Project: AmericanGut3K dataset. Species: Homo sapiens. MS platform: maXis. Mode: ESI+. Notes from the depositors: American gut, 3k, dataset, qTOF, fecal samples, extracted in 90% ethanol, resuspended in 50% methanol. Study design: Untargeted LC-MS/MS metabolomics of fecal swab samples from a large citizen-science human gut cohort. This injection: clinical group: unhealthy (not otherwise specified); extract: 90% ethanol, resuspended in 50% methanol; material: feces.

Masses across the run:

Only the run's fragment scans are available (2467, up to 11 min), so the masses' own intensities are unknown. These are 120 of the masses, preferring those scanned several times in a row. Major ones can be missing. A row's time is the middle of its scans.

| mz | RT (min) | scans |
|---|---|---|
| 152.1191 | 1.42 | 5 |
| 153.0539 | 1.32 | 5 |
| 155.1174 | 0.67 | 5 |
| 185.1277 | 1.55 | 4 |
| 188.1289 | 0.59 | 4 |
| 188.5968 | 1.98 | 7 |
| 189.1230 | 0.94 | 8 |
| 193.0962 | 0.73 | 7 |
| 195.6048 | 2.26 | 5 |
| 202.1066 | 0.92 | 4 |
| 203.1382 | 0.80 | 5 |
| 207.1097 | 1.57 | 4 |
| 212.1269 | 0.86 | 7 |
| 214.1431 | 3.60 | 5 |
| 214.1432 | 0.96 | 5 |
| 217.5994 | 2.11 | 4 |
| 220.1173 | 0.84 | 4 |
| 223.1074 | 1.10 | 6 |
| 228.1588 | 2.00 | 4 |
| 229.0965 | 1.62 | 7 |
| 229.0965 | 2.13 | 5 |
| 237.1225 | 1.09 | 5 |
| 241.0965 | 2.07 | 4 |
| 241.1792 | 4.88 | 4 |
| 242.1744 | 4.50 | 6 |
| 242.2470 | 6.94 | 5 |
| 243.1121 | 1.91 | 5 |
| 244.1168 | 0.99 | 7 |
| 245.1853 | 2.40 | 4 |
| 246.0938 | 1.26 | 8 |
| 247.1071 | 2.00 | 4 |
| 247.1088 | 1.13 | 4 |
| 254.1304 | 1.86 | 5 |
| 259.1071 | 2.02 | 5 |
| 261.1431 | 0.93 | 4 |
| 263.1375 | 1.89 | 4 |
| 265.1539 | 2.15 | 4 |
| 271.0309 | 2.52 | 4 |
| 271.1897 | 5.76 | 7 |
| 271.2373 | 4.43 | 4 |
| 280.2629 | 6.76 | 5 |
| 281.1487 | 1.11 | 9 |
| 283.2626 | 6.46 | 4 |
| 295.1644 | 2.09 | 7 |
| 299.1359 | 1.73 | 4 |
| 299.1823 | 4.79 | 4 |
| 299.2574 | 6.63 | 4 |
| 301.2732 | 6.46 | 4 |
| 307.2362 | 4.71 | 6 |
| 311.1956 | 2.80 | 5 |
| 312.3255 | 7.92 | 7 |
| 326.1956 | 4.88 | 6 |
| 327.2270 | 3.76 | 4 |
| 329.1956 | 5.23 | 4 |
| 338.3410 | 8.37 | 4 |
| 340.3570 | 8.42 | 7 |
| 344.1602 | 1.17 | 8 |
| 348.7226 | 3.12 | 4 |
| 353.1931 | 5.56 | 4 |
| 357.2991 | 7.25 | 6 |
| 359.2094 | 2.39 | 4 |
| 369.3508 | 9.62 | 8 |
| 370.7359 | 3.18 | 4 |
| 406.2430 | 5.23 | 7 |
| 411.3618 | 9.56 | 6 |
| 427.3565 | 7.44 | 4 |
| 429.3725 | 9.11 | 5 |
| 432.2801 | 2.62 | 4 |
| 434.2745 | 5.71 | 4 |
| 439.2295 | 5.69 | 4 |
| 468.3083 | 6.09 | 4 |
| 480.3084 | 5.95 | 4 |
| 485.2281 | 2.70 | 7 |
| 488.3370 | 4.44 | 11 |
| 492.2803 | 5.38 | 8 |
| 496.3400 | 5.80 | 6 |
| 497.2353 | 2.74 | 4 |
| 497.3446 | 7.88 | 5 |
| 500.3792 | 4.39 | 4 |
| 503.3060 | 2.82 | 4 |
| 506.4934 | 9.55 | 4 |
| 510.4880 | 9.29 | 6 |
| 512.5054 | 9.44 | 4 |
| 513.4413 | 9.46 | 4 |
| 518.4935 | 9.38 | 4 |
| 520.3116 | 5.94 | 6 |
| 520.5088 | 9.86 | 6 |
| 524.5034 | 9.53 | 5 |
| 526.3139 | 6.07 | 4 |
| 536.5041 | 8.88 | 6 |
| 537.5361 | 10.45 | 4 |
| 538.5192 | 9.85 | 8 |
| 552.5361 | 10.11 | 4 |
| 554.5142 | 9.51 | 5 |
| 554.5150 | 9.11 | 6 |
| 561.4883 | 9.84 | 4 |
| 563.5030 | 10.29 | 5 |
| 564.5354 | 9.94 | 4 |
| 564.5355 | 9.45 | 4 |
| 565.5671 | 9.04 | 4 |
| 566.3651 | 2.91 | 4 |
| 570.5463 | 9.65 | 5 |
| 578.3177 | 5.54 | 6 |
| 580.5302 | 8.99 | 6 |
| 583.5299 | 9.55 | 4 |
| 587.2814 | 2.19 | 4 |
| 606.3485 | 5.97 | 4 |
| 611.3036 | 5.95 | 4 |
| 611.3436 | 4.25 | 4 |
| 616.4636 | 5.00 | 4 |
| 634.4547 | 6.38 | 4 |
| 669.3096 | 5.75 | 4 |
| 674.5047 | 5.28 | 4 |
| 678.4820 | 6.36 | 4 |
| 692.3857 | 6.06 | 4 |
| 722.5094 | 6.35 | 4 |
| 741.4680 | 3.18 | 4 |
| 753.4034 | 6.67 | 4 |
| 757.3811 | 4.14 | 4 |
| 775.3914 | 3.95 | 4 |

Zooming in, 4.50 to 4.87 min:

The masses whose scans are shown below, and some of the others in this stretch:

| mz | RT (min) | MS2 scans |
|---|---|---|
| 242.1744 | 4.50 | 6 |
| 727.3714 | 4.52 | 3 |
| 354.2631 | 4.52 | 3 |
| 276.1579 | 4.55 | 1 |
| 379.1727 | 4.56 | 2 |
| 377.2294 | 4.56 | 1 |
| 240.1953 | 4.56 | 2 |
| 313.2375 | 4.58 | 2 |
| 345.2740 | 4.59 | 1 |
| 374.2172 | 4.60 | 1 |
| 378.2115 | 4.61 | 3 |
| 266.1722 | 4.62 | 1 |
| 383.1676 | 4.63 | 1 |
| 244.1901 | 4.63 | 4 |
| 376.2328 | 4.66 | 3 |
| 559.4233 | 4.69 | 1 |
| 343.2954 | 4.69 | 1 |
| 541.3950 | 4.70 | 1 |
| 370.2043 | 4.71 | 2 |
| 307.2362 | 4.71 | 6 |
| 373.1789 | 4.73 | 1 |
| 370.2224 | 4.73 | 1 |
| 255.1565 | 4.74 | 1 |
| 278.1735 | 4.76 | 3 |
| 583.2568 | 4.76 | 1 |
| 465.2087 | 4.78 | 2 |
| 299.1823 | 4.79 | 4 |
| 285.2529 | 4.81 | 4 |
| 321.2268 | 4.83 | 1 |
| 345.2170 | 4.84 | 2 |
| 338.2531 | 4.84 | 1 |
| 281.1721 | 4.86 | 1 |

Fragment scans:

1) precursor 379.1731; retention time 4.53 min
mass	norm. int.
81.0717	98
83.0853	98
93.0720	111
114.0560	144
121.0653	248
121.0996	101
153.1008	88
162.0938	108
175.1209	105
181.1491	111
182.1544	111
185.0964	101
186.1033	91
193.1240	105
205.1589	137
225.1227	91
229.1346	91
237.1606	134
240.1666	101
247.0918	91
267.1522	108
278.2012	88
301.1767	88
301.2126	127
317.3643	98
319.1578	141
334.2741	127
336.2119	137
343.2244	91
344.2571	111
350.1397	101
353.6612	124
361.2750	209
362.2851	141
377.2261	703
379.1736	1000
Tentative composition C20H27O7+. A better scan would help confirm this. Some main peaks are unassigned, so the spectrum may be mixed.

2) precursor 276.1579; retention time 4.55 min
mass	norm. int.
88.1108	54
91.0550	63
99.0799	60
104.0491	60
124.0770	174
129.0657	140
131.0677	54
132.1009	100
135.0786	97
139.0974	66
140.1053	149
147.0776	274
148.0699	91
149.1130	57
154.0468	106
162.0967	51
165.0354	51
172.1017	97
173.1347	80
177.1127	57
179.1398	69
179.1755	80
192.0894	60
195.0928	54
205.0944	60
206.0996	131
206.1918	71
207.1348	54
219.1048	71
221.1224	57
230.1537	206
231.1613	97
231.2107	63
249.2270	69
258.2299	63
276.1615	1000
Fragments with one fitting formula: 139.0974 C6H11N4+, 104.0491 C7H6N+.

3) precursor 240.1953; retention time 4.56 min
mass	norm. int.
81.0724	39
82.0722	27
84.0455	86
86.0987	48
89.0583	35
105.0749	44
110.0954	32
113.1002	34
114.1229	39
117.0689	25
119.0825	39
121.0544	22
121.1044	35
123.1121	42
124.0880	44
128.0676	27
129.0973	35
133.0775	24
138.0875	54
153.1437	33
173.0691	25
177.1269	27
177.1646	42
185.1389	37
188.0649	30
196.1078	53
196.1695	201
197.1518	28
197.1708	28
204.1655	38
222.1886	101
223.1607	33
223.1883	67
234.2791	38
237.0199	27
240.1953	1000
The ion is C14H26NO2+.

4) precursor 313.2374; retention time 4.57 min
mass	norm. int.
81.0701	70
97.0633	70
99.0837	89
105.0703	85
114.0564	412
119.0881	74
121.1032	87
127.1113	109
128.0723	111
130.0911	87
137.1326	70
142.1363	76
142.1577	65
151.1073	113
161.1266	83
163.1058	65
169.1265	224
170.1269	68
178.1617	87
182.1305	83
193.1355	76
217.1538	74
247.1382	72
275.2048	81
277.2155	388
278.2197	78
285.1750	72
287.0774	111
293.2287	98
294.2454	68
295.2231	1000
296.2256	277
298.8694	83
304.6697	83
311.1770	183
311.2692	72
Tentative composition C18H33O4+.

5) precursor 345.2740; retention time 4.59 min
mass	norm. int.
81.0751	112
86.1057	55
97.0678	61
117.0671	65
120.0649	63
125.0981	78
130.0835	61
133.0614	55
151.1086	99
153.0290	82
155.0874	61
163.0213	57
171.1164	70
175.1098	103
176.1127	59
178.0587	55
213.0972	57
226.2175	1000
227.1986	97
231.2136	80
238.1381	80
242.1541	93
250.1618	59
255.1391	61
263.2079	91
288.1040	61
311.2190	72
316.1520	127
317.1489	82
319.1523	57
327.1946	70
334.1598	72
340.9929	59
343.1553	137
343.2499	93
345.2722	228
Tentative composition C18H37N2O4+. A better scan would help confirm this.

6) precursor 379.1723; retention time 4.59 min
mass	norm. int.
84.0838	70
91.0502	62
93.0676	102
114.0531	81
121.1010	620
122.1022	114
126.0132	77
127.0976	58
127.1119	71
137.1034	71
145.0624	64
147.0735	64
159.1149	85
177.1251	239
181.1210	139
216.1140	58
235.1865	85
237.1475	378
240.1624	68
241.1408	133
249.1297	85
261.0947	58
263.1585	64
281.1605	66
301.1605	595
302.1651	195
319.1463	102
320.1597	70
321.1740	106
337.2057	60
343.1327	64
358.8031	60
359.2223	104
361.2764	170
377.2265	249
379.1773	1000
Fragments with one fitting formula: 127.1119 C8H15O+, 121.1010 C9H13+.

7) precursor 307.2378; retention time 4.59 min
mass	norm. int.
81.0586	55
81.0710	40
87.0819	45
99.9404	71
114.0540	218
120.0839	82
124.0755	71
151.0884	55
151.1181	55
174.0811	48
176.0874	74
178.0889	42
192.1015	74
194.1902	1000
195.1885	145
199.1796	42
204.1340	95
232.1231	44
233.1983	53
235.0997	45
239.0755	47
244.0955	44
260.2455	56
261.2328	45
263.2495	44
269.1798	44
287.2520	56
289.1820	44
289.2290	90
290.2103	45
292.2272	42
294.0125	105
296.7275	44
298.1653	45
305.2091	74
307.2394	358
The ion is C18H31N2O2+. (p = 0.97).
Peaks: 307.2394 C18H31N2O2+ precursor; 290.2103 C18H28NO2+ (loss of NH3); 261.2328 C17H29N2+ (loss of CH2O2); 199.1796 C11H23N2O+ (loss of C7H8O); 194.1902 C13H24N+ (loss of C5H7NO2); 192.1015 C11H14NO2+ (loss of C7H17N); 124.0755 C7H10NO+ (loss of C11H21NO); 114.0540 C5H8NO2+ (loss of C13H23N)

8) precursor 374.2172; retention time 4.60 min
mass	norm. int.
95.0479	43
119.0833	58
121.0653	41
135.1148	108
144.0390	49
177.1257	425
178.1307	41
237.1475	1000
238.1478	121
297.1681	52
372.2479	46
The ion is C18H32NO7+. A better scan would help confirm this. (p = 0.92).
Peaks: 297.1681 C16H25O5+ (loss of C2H7NO2); 237.1475 C14H21O3+ (loss of C4H11NO4); 121.0653 C8H9O+; 95.0479 C6H7O+

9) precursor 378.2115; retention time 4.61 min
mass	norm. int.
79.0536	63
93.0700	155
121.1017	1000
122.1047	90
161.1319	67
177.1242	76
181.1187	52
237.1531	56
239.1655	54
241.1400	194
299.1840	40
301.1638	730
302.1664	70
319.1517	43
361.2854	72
C17H32NO8+; most likely C17H28O8 as [M+NH4]+. No structure assigned. A better scan would help confirm this. (p = 0.75).
Peaks: 301.1638 C15H25O6+ (loss of C2H7NO2); 299.1840 C16H27O5+ (loss of CH5NO3); 161.1319 C12H17+; 121.1017 C9H13+; 93.0700 C7H9+; 79.0536 C6H7+

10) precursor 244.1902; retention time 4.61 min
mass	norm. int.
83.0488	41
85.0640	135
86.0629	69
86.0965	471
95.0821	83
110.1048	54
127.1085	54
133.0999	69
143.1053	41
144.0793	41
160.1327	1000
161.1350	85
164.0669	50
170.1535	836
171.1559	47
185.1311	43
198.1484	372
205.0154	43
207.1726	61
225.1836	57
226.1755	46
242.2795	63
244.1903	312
C13H26NO3+; most likely C13H25NO3 as [M+H]+. No structure assigned. (p = 0.96). Class: Carboxylic acids and derivatives.
Ranked candidates for C13H25NO3 [M+H]+: ethyl (2S)-4-methyl-2-(pentanoylamino)pentanoate, CCCCC(=O)NC(CC(C)C)C(=O)OCC 0.10; ethyl 4-methyl-2-(3-methylbutanoylamino)pentanoate, CCOC(=O)C(CC(C)C)NC(=O)CC(C)C 0.05; something else 0.85
Peaks: 244.1903 C13H26NO3+ precursor; 198.1484 C11H20NO2+ (loss of C2H6O); 170.1535 C10H20NO+ (loss of C3H6O2); 160.1327 C8H18NO2+ (loss of C5H8O); 143.1053 C8H15O2+ (loss of C5H11NO); 133.0999 C10H13+; 86.0965 C5H12N+ (loss of C8H14O3); 85.0640 C5H9O+ (loss of C8H17NO2); 83.0488 C5H7O+ (loss of C8H19NO2)

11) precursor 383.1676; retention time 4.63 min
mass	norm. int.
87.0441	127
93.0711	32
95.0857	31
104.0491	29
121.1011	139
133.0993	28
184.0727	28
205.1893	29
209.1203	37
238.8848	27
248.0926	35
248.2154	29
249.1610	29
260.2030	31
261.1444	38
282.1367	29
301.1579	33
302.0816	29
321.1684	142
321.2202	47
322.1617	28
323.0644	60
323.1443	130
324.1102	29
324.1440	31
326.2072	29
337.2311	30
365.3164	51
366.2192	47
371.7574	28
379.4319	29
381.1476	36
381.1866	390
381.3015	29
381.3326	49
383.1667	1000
Comes out with scan 9, and together they fit one molecule, C17H28O8, as [M+NH4]+ there and [M+Na]+ here. That would make the ion C17H28NaO8+.

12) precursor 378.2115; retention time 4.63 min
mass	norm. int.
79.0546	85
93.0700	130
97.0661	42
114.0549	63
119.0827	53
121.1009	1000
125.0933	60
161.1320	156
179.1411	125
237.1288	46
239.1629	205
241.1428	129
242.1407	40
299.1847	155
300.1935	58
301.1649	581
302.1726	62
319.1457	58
C17H32NO8+; most likely C17H28O8 as [M+NH4]+. No structure assigned. (p = 0.94). Class: Carboxylic acids and derivatives.
Ranked candidates for C17H28O8 [M+NH4]+: [5-acetyloxy-3,3-bis(2-acetyloxyethyl)pentyl] acetate, CC(=O)OCCC(CCOC(C)=O)(CCOC(C)=O)CCOC(C)=O 0.14; 4,6,8-triacetyloxynonan-2-yl acetate, CC(=O)OC(C)CC(CC(CC(C)OC(C)=O)OC(C)=O)OC(C)=O 0.11; [(2R,3R,4R,5S)-3,4,5-triacetyloxynonan-2-yl] acetate, CCCCC(OC(C)=O)C(OC(C)=O)C(OC(C)=O)C(C)OC(C)=O 0.06; CC(=O)OCC(CCCCCC(COC(C)=O)OC(C)=O)OC(C)=O (in silico) 0.03; something else 0.66
Peaks: 301.1649 C15H25O6+ (loss of C2H7NO2); 299.1847 C16H27O5+ (loss of CH5NO3); 241.1428 C13H21O4+ (loss of C4H11NO4); 239.1629 C14H23O3+ (loss of C3H9NO5); 161.1320 C12H17+; 121.1009 C9H13+; 93.0700 C7H9+; 79.0546 C6H7+

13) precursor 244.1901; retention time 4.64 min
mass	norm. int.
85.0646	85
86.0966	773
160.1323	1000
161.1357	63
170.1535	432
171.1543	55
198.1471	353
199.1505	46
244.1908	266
C13H26NO3+; most likely C13H25NO3 as [M+H]+. No structure assigned. (p = 0.99). Class: Carboxylic acids and derivatives.
Ranked candidates for C13H25NO3 [M+H]+: ethyl (2S)-4-methyl-2-(pentanoylamino)pentanoate, CCCCC(=O)NC(CC(C)C)C(=O)OCC 0.10; ethyl 4-methyl-2-(3-methylbutanoylamino)pentanoate, CCOC(=O)C(CC(C)C)NC(=O)CC(C)C 0.05; something else 0.85
Peaks: 244.1908 C13H26NO3+ precursor; 170.1535 C10H20NO+ (loss of C3H6O2); 160.1323 C8H18NO2+ (loss of C5H8O); 86.0966 C5H12N+ (loss of C8H14O3); 85.0646 C5H9O+ (loss of C8H17NO2)

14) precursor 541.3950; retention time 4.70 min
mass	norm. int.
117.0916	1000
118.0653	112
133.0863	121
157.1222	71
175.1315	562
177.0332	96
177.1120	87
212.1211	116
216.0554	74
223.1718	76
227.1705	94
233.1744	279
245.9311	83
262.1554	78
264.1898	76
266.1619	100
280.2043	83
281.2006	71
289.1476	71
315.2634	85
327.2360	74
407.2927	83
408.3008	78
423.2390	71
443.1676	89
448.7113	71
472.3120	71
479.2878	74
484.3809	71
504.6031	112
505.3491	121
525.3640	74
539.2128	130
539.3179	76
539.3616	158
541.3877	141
[M+H]+ of C27H56O10, probably PPG (9), CC(O)COC(C)COC(C)COC(C)COC(C)COC(C)COC(C)COC(C)COC(C)CO. (p = 0.83). Class: Organooxygen compounds.
Ranked candidates for C27H56O10 [M+H]+: PPG (9), CC(O)COC(C)COC(C)COC(C)COC(C)COC(C)COC(C)COC(C)COC(C)CO 0.83; something else 0.17
Peaks: 541.3877 C27H57O10+ precursor; 525.3640 C26H53O10+ (loss of CH4); 233.1744 C12H25O4+; 177.1120 C8H17O4+; 175.1315 C9H19O3+; 157.1222 C9H17O2+; 133.0863 C6H13O3+; 117.0916 C6H13O2+

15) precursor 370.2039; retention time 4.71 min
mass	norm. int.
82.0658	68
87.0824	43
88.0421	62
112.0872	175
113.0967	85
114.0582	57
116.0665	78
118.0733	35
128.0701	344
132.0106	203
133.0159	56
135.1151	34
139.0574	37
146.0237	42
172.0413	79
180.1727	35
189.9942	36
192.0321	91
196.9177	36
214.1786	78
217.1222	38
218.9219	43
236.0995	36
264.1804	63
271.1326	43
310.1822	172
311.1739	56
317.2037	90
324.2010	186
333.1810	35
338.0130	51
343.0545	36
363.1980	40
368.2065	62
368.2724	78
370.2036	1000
Tentative composition C19H32NO4S+. A better scan would help confirm this. (p = 0.79).
Peaks: 370.2036 C19H32NO4S+ precursor; 310.1822 C17H28NO2S+ (loss of C2H4O2); 217.1222 C14H17O2+; 214.1786 C12H24NO2+ (loss of C7H8O2S); 192.0321 C6H10NO4S+ (loss of C13H22); 172.0413 C7H10NO2S+ (loss of C12H22O2); 139.0574 C8H11S+; 132.0106 C4H6NO2S+; 128.0701 C6H10NO2+; 113.0967 C7H13O+; 82.0658 C5H8N+

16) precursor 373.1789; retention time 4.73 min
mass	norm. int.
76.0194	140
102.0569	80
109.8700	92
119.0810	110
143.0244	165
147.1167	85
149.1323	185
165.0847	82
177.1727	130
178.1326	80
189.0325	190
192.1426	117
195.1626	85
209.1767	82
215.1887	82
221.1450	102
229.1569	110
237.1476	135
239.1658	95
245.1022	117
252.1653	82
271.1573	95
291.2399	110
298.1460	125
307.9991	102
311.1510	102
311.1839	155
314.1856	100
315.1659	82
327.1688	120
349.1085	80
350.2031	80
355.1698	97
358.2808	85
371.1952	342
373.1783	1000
Precursor loses C2H5NO2 to 298.1460. Fragments with one fitting formula: 149.1323 C11H17+, 147.1167 C11H15+, 119.0810 C4H11N2O2+.

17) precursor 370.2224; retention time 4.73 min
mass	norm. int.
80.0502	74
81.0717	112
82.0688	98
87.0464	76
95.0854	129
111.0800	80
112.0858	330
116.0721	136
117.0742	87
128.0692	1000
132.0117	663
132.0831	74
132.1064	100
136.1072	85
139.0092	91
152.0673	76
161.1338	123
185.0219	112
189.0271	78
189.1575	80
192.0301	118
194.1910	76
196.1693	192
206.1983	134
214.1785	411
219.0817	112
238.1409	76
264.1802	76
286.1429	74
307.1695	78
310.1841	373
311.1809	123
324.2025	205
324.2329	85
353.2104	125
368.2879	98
Fragments with one fitting formula: 112.0858 C5H10N3+, 95.0854 C7H11+.

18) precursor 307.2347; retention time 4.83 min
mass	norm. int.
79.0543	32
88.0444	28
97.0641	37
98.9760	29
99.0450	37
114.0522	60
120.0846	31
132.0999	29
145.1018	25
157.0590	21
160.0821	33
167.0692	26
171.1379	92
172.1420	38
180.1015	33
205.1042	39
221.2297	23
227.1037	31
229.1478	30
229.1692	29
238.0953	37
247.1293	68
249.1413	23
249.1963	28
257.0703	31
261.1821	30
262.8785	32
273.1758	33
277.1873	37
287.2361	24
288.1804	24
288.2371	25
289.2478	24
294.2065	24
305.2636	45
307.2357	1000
The ion is C16H32N2NaO2+. Another ion of the same compound would help confirm this.

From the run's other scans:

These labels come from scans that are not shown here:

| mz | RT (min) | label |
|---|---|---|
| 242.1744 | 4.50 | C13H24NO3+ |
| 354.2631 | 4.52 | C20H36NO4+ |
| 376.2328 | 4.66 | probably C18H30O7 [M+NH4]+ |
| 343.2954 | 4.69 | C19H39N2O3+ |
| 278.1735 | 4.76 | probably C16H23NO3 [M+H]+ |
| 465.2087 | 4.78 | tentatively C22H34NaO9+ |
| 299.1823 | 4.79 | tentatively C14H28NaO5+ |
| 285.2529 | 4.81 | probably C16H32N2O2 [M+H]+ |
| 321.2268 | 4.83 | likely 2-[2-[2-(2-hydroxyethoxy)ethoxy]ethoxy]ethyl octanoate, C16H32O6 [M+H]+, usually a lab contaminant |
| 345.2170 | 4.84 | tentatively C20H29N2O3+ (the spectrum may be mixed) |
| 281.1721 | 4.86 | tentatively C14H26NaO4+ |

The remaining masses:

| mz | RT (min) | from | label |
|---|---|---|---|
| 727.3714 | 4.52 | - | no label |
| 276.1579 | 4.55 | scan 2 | no label |
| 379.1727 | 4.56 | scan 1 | tentatively C20H27O7+ (the spectrum may be mixed) |
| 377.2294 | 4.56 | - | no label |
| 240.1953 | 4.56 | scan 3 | probably C14H26NO2+ |
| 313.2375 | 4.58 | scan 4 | tentatively C18H33O4+ |
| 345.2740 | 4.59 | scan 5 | tentatively C18H37N2O4+ |
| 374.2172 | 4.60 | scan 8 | probably C18H32NO7+ |
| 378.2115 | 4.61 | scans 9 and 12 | probably C17H28O8 [M+NH4]+ |
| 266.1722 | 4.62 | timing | probably [M+Na]+ of the molecule that gives 244.1901 (C13H25NO3) |
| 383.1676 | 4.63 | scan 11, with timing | probably [M+Na]+ of the molecule that gives 378.2115 (C17H28O8) |
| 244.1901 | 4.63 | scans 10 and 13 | probably C13H25NO3 [M+H]+ |
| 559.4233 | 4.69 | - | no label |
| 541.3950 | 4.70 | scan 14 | likely PPG (9), C27H56O10 [M+H]+, usually a lab contaminant |
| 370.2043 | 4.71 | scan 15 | tentatively C19H32NO4S+ |
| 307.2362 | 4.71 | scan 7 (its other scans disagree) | C18H31N2O2+ |
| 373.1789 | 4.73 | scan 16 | no label |
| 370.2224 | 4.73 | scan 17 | no label |
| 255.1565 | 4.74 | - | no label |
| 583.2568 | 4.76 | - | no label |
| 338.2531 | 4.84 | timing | probably [M+NH4]+ of the molecule that gives 321.2268 (C16H32O6), usually a lab contaminant |

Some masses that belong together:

- At 4.61 min, 2 masses probably come from one molecule, C17H28O8: 378.2115 [M+NH4]+ and 383.1676 [M+Na]+.
- At 4.63 min, 2 masses probably come from one molecule, C13H25NO3: 244.1901 [M+H]+ and 266.1722 [M+Na]+.
- At 4.83 min, 2 masses probably come from one molecule, likely 2-[2-[2-(2-hydroxyethoxy)ethoxy]ethoxy]ethyl octanoate (C16H32O6), usually a lab contaminant: 321.2268 [M+H]+ and 338.2531 [M+NH4]+.